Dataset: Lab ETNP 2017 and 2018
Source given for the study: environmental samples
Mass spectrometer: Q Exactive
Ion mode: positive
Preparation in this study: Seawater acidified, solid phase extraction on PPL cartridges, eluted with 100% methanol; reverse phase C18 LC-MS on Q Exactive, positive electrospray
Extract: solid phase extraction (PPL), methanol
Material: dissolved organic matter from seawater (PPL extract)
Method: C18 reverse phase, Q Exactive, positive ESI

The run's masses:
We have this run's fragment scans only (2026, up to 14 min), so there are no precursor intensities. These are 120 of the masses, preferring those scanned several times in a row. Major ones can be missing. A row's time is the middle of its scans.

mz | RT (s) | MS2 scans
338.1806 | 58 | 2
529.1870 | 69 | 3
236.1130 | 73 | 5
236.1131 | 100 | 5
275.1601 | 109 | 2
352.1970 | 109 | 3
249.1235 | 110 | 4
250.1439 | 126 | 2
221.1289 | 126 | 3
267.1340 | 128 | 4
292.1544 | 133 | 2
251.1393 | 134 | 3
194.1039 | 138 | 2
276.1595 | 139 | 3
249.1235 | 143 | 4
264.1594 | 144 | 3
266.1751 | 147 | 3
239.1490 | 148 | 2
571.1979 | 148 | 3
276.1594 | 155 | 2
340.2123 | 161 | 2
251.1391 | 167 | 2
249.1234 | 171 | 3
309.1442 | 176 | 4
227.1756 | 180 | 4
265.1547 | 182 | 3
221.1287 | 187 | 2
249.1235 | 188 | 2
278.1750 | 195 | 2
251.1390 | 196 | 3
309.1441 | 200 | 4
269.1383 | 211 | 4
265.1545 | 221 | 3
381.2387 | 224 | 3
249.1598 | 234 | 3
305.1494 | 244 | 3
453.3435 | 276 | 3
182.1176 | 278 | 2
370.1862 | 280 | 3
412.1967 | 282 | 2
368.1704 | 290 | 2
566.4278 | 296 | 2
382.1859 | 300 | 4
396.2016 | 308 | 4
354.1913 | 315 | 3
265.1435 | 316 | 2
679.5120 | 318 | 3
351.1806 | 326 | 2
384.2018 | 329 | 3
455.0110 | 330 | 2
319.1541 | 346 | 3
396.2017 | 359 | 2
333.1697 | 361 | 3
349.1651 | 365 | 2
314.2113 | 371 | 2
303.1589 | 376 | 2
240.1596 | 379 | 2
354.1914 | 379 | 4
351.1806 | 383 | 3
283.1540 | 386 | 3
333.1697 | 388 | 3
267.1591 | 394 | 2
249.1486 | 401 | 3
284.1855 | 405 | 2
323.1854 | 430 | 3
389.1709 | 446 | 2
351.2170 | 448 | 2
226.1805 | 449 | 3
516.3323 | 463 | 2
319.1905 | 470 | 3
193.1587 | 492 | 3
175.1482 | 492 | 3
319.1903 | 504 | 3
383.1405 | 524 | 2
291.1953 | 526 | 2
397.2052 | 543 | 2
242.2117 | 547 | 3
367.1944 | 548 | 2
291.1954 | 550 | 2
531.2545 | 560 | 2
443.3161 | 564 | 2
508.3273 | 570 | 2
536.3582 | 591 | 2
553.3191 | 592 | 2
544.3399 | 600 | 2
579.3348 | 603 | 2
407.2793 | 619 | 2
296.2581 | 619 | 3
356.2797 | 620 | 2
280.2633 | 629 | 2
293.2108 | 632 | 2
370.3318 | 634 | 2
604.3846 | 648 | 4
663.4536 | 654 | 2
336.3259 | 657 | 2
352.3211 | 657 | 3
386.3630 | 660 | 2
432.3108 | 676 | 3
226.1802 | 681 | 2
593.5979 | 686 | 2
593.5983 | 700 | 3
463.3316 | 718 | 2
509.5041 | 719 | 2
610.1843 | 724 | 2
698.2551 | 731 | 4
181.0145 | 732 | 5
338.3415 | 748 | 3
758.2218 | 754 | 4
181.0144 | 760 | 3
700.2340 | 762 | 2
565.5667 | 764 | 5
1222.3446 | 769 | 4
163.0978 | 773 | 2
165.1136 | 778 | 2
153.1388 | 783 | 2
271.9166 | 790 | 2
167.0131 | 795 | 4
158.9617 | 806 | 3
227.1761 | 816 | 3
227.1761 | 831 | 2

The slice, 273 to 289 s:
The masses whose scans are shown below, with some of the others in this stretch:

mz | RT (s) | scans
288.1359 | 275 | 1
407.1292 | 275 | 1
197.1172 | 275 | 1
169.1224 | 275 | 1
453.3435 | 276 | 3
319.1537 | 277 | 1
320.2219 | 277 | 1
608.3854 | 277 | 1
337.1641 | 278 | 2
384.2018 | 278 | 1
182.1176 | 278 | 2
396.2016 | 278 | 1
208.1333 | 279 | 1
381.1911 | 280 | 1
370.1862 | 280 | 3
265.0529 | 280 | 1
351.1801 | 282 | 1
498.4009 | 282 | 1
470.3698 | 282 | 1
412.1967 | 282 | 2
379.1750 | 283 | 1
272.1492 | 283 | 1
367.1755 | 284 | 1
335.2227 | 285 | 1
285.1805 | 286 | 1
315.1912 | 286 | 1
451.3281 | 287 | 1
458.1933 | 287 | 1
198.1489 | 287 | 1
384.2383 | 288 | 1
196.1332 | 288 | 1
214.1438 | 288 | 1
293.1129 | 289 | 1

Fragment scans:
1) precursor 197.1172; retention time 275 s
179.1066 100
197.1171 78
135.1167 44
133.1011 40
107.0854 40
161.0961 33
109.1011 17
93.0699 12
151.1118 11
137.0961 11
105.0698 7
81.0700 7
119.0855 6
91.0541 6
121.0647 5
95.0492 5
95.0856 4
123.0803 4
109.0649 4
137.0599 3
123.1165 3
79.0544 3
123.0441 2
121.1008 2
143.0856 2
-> Loliolide, C11H16O3, [M+H]+, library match (level 2). SMILES CC1(C)CC(O)CC2(C)OC(=O)C=C12. Class: Organoheterocyclic compounds > Benzofurans.
Annotated peaks: m/z 79.0544 C6H7+; m/z 81.0700 C6H9+; m/z 91.0541 C7H7+; m/z 93.0699 C7H9+; m/z 95.0492 C6H7O+; m/z 95.0856 C7H11+; m/z 105.0698 C8H9+ loss of C3H8O3; m/z 107.0854 C8H11+ loss of C3H6O3; m/z 109.0649 C7H9O+ loss of C4H8O2; m/z 109.1011 C8H13+ loss of C3H4O3; m/z 119.0855 C9H11+ loss of C2H6O3; m/z 121.0647 C8H9O+ loss of C3H8O2; m/z 123.0441 C7H7O2+ loss of C4H10O; m/z 123.0803 C8H11O+ loss of C3H6O2; m/z 123.1165 C9H15+ loss of C2H2O3; m/z 135.1167 C10H15+ loss of CH2O3; m/z 137.0599 C8H9O2+ loss of C3H8O; m/z 137.0961 C9H13O+ loss of C2H4O2; m/z 143.0856 C11H11+ loss of 3 H2O; m/z 151.1118 C10H15O+ loss of CH2O2; m/z 161.0961 C11H13O+ loss of 2 H2O; m/z 179.1066 C11H15O2+ loss of H2O; m/z 197.1171 C11H17O3+ (precursor)

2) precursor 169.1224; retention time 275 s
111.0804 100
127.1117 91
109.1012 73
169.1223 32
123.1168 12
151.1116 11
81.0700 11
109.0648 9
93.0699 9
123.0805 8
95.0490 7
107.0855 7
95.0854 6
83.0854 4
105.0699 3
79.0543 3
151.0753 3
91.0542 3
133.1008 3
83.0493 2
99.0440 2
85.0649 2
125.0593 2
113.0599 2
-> Ion formula C10H17O2+; adduct and structure open.
Annotated peaks: m/z 81.0700 C6H9+ loss of C4H8O2; m/z 83.0854 C6H11+ loss of C4H6O2; m/z 93.0699 C7H9+ loss of C3H8O2; m/z 95.0490 C6H7O+ loss of C4H10O; m/z 95.0854 C7H11+ loss of C3H6O2; m/z 107.0855 C8H11+ loss of C2H6O2; m/z 109.0648 C7H9O+ loss of C3H8O; m/z 109.1012 C8H13+ loss of C2H4O2; m/z 111.0804 C7H11O+ loss of C3H6O; m/z 123.0805 C8H11O+ loss of C2H6O; m/z 123.1168 C9H15+ loss of CH2O2; m/z 127.1117 C8H15O+ loss of C2H2O; m/z 151.1116 C10H15O+ loss of H2O; m/z 169.1223 C10H17O2+ (precursor)

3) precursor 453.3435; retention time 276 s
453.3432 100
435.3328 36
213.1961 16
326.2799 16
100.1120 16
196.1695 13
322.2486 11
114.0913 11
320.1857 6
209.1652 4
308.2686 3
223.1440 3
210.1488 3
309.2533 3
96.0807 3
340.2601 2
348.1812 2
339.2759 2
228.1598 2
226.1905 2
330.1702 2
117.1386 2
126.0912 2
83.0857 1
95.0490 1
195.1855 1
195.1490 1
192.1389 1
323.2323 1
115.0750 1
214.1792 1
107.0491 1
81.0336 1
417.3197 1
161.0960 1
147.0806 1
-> C24H45N4O4+; most likely C24H44N4O4 as [M+H]+. No structure assigned. Likely class: Lactams.
Annotated peaks: m/z 83.0857 C6H11+; m/z 95.0490 C6H7O+; m/z 96.0807 C6H10N+; m/z 100.1120 C6H14N+; m/z 114.0913 C6H12NO+; m/z 117.1386 C6H17N2+; m/z 126.0912 C7H12NO+; m/z 195.1855 C12H23N2+; m/z 196.1695 C12H22NO+; m/z 209.1652 C12H21N2O+; m/z 210.1488 C12H20NO2+; m/z 213.1961 C12H25N2O+; m/z 223.1440 C12H19N2O2+; m/z 226.1905 C12H24N3O+; m/z 228.1598 C12H22NO3+; m/z 308.2686 C18H34N3O+; m/z 309.2533 C18H33N2O2+; m/z 322.2486 C18H32N3O2+; m/z 326.2799 C18H36N3O2+; m/z 339.2759 C18H35N4O2+; m/z 340.2601 C18H34N3O3+; m/z 435.3328 C24H43N4O3+ loss of H2O; m/z 453.3432 C24H45N4O4+ (precursor)
Structure candidates for C24H44N4O4 [M+H]+, most likely first: O=C1CCCCCNC(=O)CCCCCNC(=O)CCCCC(=O)NCCCCCCN1 (in silico), p=9%; O=C1CCCCC(=O)NCCCCCCNC(=O)CCCCC(=O)NCCCCCCN1, p=8%; O=C1CCCCCNC(=O)CCCCCNC(=O)CCCCCNC(=O)CCCCCN1, p=6%; other, p=77%

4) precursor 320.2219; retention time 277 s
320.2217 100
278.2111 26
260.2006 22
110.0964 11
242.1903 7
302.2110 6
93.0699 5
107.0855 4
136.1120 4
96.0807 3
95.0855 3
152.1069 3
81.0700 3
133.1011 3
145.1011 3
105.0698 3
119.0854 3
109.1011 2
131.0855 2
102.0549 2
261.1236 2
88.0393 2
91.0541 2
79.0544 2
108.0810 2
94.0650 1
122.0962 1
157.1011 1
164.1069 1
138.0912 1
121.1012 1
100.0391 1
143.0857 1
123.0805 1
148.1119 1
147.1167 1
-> Ion formula C19H30NO3+; adduct and structure open.
Annotated peaks: m/z 79.0544 C6H7+; m/z 81.0700 C6H9+; m/z 88.0393 C3H6NO2+; m/z 91.0541 C7H7+; m/z 93.0699 C7H9+; m/z 94.0650 C6H8N+; m/z 95.0855 C7H11+; m/z 96.0807 C6H10N+; m/z 100.0391 C4H6NO2+; m/z 102.0549 C4H8NO2+; m/z 105.0698 C8H9+; m/z 107.0855 C8H11+; m/z 108.0810 C7H10N+; m/z 109.1011 C8H13+; m/z 110.0964 C7H12N+; m/z 119.0854 C9H11+; m/z 122.0962 C8H12N+; m/z 123.0805 C8H11O+; m/z 131.0855 C10H11+; m/z 136.1120 C9H14N+; m/z 138.0912 C8H12NO+; m/z 143.0857 C11H11+; m/z 147.1167 C11H15+; m/z 148.1119 C10H14N+; m/z 152.1069 C9H14NO+; m/z 157.1011 C12H13+; m/z 164.1069 C10H14NO+; m/z 242.1903 C17H24N+ loss of C2H6O3; m/z 260.2006 C17H26NO+ loss of C2H4O2; m/z 278.2111 C17H28NO2+ loss of C2H2O; m/z 302.2110 C19H28NO2+ loss of H2O; m/z 320.2217 C19H30NO3+ (precursor)

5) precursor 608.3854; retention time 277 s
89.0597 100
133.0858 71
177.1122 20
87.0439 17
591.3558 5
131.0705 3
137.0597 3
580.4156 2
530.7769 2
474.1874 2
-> Level 3: C26H54O14 | [M+NH4]+ | HO-PEG13-OH or isomer | OCCOCCOCCOCCOCCOCCOCCOCCOCCOCCOCCOCCOCCO.
Annotated peaks: m/z 87.0439 C4H7O2+; m/z 89.0597 C4H9O2+; m/z 177.1122 C8H17O4+

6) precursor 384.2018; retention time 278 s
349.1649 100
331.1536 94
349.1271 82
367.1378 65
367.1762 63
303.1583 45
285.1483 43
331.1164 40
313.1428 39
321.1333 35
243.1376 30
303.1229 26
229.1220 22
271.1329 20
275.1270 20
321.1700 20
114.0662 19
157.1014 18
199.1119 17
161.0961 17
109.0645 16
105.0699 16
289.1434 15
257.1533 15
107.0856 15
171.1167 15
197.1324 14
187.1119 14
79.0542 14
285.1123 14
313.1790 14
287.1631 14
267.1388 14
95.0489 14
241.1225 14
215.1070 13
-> C19H30NO7+; most likely C19H26O7 as [M+NH4]+. No structure assigned.
Annotated peaks: m/z 79.0542 C6H7+; m/z 95.0489 C6H7O+; m/z 105.0699 C8H9+; m/z 107.0856 C8H11+; m/z 109.0645 C7H9O+; m/z 157.1014 C12H13+; m/z 161.0961 C11H13O+; m/z 171.1167 C13H15+; m/z 187.1119 C13H15O+; m/z 197.1324 C15H17+; m/z 199.1119 C14H15O+; m/z 241.1225 C16H17O2+; m/z 243.1376 C16H19O2+; m/z 257.1533 C17H21O2+; m/z 267.1388 C18H19O2+; m/z 271.1329 C17H19O3+; m/z 275.1270 C16H19O4+; m/z 285.1123 C17H17O4+; m/z 285.1483 C18H21O3+; m/z 289.1434 C17H21O4+; m/z 303.1229 C17H19O5+; m/z 303.1583 C18H23O4+; m/z 313.1428 C19H21O4+; m/z 321.1333 C17H21O6+; m/z 321.1700 C18H25O5+ loss of CH5NO2; m/z 331.1536 C19H23O5+ loss of 2 H2O + NH3; m/z 349.1649 C19H25O6+ loss of H2O + NH3; m/z 367.1762 C19H27O7+ loss of NH3

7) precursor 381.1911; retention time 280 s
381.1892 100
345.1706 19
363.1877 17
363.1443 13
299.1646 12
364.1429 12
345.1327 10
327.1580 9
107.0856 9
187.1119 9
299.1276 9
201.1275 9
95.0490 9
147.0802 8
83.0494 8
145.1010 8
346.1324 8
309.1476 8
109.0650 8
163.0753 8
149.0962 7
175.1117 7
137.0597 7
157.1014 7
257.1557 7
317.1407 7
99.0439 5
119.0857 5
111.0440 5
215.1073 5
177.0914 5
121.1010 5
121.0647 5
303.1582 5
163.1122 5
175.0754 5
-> C20H29O7+; most likely C20H28O7 as [M+H]+. No structure assigned.
Annotated peaks: m/z 83.0494 C5H7O+; m/z 95.0490 C6H7O+; m/z 99.0439 C5H7O2+; m/z 107.0856 C8H11+; m/z 109.0650 C7H9O+; m/z 111.0440 C6H7O2+; m/z 119.0857 C9H11+; m/z 121.0647 C8H9O+; m/z 137.0597 C8H9O2+; m/z 147.0802 C10H11O+; m/z 149.0962 C10H13O+; m/z 157.1014 C12H13+; m/z 163.0753 C10H11O2+; m/z 163.1122 C11H15O+; m/z 175.0754 C11H11O2+; m/z 175.1117 C12H15O+; m/z 177.0914 C11H13O2+; m/z 187.1119 C13H15O+; m/z 201.1275 C14H17O+; m/z 215.1073 C14H15O2+; m/z 299.1276 C18H19O4+; m/z 299.1646 C19H23O3+; m/z 303.1582 C18H23O4+ loss of C2H6O3; m/z 309.1476 C20H21O3+; m/z 345.1706 C20H25O5+ loss of 2 H2O; m/z 381.1892 C20H29O7+ (precursor)

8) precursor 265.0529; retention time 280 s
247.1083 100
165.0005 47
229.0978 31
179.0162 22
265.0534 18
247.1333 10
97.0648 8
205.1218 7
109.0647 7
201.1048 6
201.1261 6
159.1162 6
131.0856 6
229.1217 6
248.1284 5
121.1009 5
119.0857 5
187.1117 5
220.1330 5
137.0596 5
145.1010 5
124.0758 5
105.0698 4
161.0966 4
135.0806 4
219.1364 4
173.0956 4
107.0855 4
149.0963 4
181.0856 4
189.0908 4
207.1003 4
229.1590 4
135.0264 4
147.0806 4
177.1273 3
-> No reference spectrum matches. No confident formula. Low-mass fragments fit 131.0856 C10H11+, 119.0857 C9H11+, 109.0647 C7H9O+, 97.0648 C6H9O+.

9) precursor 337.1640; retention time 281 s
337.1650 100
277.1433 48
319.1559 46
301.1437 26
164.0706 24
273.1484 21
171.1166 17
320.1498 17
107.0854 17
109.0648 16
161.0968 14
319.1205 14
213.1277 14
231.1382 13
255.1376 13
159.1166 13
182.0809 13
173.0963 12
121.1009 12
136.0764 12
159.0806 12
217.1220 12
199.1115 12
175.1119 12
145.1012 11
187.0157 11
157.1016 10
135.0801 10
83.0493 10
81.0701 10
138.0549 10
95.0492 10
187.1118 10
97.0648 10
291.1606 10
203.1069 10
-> C18H25O6+; most likely C18H24O6 as [M+H]+. No structure assigned.
Annotated peaks: m/z 81.0701 C6H9+; m/z 83.0493 C5H7O+; m/z 95.0492 C6H7O+; m/z 97.0648 C6H9O+; m/z 107.0854 C8H11+; m/z 109.0648 C7H9O+; m/z 135.0801 C9H11O+; m/z 157.1016 C12H13+; m/z 159.0806 C11H11O+; m/z 159.1166 C12H15+; m/z 161.0968 C11H13O+; m/z 171.1166 C13H15+; m/z 173.0963 C12H13O+; m/z 175.1119 C12H15O+; m/z 187.1118 C13H15O+; m/z 199.1115 C14H15O+; m/z 203.1069 C13H15O2+; m/z 213.1277 C15H17O+; m/z 217.1220 C14H17O2+; m/z 231.1382 C15H19O2+; m/z 255.1376 C17H19O2+; m/z 273.1484 C17H21O3+ loss of CH2O2 + H2O; m/z 277.1433 C16H21O4+ loss of C2H4O2; m/z 301.1437 C18H21O4+ loss of 2 H2O; m/z 337.1650 C18H25O6+ (precursor)

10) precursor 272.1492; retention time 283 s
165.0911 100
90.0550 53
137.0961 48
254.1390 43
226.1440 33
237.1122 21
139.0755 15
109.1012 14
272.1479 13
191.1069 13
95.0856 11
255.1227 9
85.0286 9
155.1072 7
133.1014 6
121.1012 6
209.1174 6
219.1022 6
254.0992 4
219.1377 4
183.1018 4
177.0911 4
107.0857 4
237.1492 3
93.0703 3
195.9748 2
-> Ion formula C13H22NO5+; adduct and structure open. Likely class: Carboxylic acids and derivatives.
Annotated peaks: m/z 85.0286 C4H5O2+; m/z 90.0550 C3H8NO2+; m/z 95.0856 C7H11+; m/z 109.1012 C8H13+; m/z 137.0961 C9H13O+; m/z 139.0755 C8H11O2+; m/z 155.1072 C9H15O2+; m/z 165.0911 C10H13O2+; m/z 191.1069 C12H15O2+; m/z 209.1174 C12H17O3+ loss of CH5NO2; m/z 219.1022 C13H15O3+ loss of 2 H2O + NH3; m/z 226.1440 C12H20NO3+ loss of CH2O2; m/z 237.1122 C13H17O4+ loss of H2O + NH3; m/z 254.1390 C13H20NO4+ loss of H2O; m/z 255.1227 C13H19O5+ loss of NH3; m/z 272.1479 C13H22NO5+ (precursor)

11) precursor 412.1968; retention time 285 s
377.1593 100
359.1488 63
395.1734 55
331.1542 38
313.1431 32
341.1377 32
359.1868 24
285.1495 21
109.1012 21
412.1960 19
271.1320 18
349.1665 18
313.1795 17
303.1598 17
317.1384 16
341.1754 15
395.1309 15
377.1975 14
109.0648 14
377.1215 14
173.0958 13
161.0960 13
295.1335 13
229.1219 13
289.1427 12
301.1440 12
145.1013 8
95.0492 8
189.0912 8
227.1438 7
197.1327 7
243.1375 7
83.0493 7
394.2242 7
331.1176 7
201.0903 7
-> C20H30NO8+; most likely C20H26O8 as [M+NH4]+. No structure assigned.
Annotated peaks: m/z 83.0493 C5H7O+; m/z 95.0492 C6H7O+; m/z 109.0648 C7H9O+; m/z 109.1012 C8H13+; m/z 161.0960 C11H13O+; m/z 173.0958 C12H13O+; m/z 189.0912 C12H13O2+; m/z 197.1327 C15H17+; m/z 201.0903 C13H13O2+; m/z 227.1438 C16H19O+; m/z 229.1219 C15H17O2+; m/z 243.1375 C16H19O2+; m/z 271.1320 C17H19O3+; m/z 289.1427 C17H21O4+; m/z 295.1335 C19H19O3+; m/z 301.1440 C18H21O4+; m/z 303.1598 C18H23O4+; m/z 313.1431 C19H21O4+; m/z 317.1384 C18H21O5+; m/z 331.1176 C18H19O6+; m/z 331.1542 C19H23O5+; m/z 341.1377 C20H21O5+; m/z 359.1488 C20H23O6+ loss of 2 H2O + NH3; m/z 377.1593 C20H25O7+ loss of H2O + NH3; m/z 412.1960 C20H30NO8+ (precursor)

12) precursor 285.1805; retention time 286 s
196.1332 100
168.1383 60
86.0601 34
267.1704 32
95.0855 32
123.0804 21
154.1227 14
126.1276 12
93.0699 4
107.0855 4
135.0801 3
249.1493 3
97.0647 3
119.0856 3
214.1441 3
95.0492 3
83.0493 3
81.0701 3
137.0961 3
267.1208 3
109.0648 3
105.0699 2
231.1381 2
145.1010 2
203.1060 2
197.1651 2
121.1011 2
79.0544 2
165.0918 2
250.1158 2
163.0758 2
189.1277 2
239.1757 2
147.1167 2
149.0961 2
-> C14H25N2O4+; most likely C14H24N2O4 as [M+H]+. No structure assigned.
Annotated peaks: m/z 86.0601 C4H8NO+; m/z 93.0699 C7H9+; m/z 95.0855 C7H11+; m/z 123.0804 C8H11O+; m/z 126.1276 C8H16N+; m/z 154.1227 C9H16NO+; m/z 168.1383 C10H18NO+; m/z 196.1332 C11H18NO2+ loss of C3H7NO2; m/z 267.1704 C14H23N2O3+ loss of H2O

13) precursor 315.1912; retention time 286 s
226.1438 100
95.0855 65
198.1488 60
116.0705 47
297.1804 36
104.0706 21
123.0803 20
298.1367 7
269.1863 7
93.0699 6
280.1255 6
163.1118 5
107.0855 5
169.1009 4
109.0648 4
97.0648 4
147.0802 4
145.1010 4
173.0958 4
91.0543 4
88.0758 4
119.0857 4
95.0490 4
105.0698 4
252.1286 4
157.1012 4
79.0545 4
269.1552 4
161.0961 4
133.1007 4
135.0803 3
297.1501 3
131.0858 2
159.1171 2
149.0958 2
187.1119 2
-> C15H27N2O5+; most likely C15H26N2O5 as [M+H]+. No structure assigned. Likely class: Carboxylic acids and derivatives.
Annotated peaks: m/z 93.0699 C7H9+; m/z 95.0855 C7H11+; m/z 97.0648 C6H9O+; m/z 104.0706 C4H10NO2+; m/z 107.0855 C8H11+; m/z 109.0648 C7H9O+; m/z 116.0705 C5H10NO2+; m/z 123.0803 C8H11O+; m/z 147.0802 C10H11O+; m/z 163.1118 C11H15O+; m/z 169.1009 C13H13+; m/z 198.1488 C11H20NO2+; m/z 226.1438 C12H20NO3+ loss of C3H7NO2; m/z 269.1863 C14H25N2O3+ loss of CH2O2; m/z 297.1804 C15H25N2O4+ loss of H2O

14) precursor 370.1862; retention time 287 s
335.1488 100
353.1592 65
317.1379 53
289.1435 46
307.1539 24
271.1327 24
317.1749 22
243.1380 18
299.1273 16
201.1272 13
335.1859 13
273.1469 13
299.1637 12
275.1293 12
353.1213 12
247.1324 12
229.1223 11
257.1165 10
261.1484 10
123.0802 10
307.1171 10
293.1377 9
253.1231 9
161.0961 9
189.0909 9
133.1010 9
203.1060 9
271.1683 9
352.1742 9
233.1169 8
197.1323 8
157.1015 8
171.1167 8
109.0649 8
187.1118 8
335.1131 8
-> Ion formula C18H28NO7+; adduct and structure open.
Annotated peaks: m/z 109.0649 C7H9O+; m/z 123.0802 C8H11O+; m/z 157.1015 C12H13+; m/z 161.0961 C11H13O+; m/z 171.1167 C13H15+; m/z 187.1118 C13H15O+; m/z 189.0909 C12H13O2+; m/z 197.1323 C15H17+; m/z 201.1272 C14H17O+; m/z 203.1060 C13H15O2+; m/z 229.1223 C15H17O2+; m/z 233.1169 C14H17O3+; m/z 243.1380 C16H19O2+; m/z 247.1324 C15H19O3+; m/z 253.1231 C17H17O2+; m/z 257.1165 C16H17O3+; m/z 261.1484 C16H21O3+; m/z 271.1327 C17H19O3+; m/z 289.1435 C17H21O4+; m/z 293.1377 C16H21O5+ loss of C2H7NO2; m/z 299.1273 C18H19O4+; m/z 307.1171 C16H19O6+; m/z 307.1539 C17H23O5+ loss of CH5NO2; m/z 317.1379 C18H21O5+ loss of 2 H2O + NH3; m/z 335.1488 C18H23O6+ loss of H2O + NH3; m/z 353.1592 C18H25O7+ loss of NH3

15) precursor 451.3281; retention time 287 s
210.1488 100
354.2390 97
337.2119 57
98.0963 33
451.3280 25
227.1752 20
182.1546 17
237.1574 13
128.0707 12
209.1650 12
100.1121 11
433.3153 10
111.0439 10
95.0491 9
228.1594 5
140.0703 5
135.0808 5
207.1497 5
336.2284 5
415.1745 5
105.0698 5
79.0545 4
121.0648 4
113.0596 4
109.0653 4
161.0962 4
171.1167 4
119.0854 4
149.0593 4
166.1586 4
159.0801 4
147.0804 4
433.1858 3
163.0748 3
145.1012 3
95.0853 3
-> C24H43N4O4+; most likely C24H42N4O4 as [M+H]+. No structure assigned. Likely class: Lactams.
Annotated peaks: m/z 79.0545 C6H7+; m/z 95.0491 C6H7O+; m/z 98.0963 C6H12N+; m/z 100.1121 C6H14N+; m/z 105.0698 C8H9+; m/z 109.0653 C7H9O+; m/z 111.0439 C6H7O2+; m/z 113.0596 C6H9O2+; m/z 121.0648 C8H9O+; m/z 128.0707 C6H10NO2+; m/z 135.0808 C9H11O+; m/z 140.0703 C7H10NO2+; m/z 182.1546 C11H20NO+; m/z 207.1497 C12H19N2O+; m/z 209.1650 C12H21N2O+; m/z 210.1488 C12H20NO2+; m/z 227.1752 C12H23N2O2+; m/z 228.1594 C12H22NO3+; m/z 336.2284 C18H30N3O3+; m/z 337.2119 C18H29N2O4+; m/z 354.2390 C18H32N3O4+ loss of C6H11N; m/z 451.3280 C24H43N4O4+ (precursor)
Structure candidates for C24H42N4O4 [M+H]+, most likely first: O=C1CCCCC(=O)NCCCCCCNC(=O)CCCCC(=O)NCCCCC=CN1 (in silico), p=15%; other, p=85%

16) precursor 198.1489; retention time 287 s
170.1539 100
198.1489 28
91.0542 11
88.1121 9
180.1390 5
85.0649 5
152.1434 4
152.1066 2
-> Ion formula C11H20NO2+; adduct and structure open.
Annotated peaks: m/z 85.0649 C5H9O+; m/z 88.1121 C5H14N+; m/z 91.0542 C7H7+; m/z 152.1434 C10H18N+ loss of CH2O2; m/z 170.1539 C10H20NO+ loss of CO; m/z 180.1390 C11H18NO+ loss of H2O; m/z 198.1489 C11H20NO2+ (precursor)

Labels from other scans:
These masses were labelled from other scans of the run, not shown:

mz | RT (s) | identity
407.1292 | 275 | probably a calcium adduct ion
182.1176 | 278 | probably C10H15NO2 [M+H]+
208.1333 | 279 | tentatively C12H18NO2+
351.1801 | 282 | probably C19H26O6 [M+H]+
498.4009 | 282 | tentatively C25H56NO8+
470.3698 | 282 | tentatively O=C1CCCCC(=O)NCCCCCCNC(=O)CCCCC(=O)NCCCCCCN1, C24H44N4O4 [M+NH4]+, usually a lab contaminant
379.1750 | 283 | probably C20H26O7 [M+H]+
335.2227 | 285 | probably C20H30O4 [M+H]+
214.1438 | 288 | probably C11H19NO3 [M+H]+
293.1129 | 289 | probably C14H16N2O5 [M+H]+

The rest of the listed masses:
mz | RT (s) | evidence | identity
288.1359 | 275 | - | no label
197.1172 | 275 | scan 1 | putatively Loliolide, C11H16O3 [M+H]+
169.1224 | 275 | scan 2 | C10H17O2+
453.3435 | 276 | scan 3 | probably C24H44N4O4 [M+H]+
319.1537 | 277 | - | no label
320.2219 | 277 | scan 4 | C19H30NO3+
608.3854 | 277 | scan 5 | tentatively HO-PEG13-OH or an isomer, C26H54O14 [M+NH4]+, usually a lab contaminant
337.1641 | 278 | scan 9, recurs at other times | probably C18H24O6 [M+H]+ (perhaps background, or a peak's tail)
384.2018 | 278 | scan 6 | probably C19H26O7 [M+NH4]+
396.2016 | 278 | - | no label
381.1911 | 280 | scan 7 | probably C20H28O7 [M+H]+
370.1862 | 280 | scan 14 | C18H28NO7+
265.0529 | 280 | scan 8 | no label
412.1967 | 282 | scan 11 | probably C20H26O8 [M+NH4]+
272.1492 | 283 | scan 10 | C13H22NO5+
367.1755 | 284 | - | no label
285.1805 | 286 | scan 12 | probably C14H24N2O4 [M+H]+
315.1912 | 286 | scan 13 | probably C15H26N2O5 [M+H]+
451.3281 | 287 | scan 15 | probably C24H42N4O4 [M+H]+
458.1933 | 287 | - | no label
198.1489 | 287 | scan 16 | C11H20NO2+
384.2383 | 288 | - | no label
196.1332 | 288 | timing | probably [M+H-H2O]+ of the molecule that gives 214.1438 (C11H19NO3)

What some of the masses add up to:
- At 288 s, 2 masses probably come from one molecule, C11H19NO3: 214.1438 [M+H]+ and 196.1332 [M+H-H2O]+.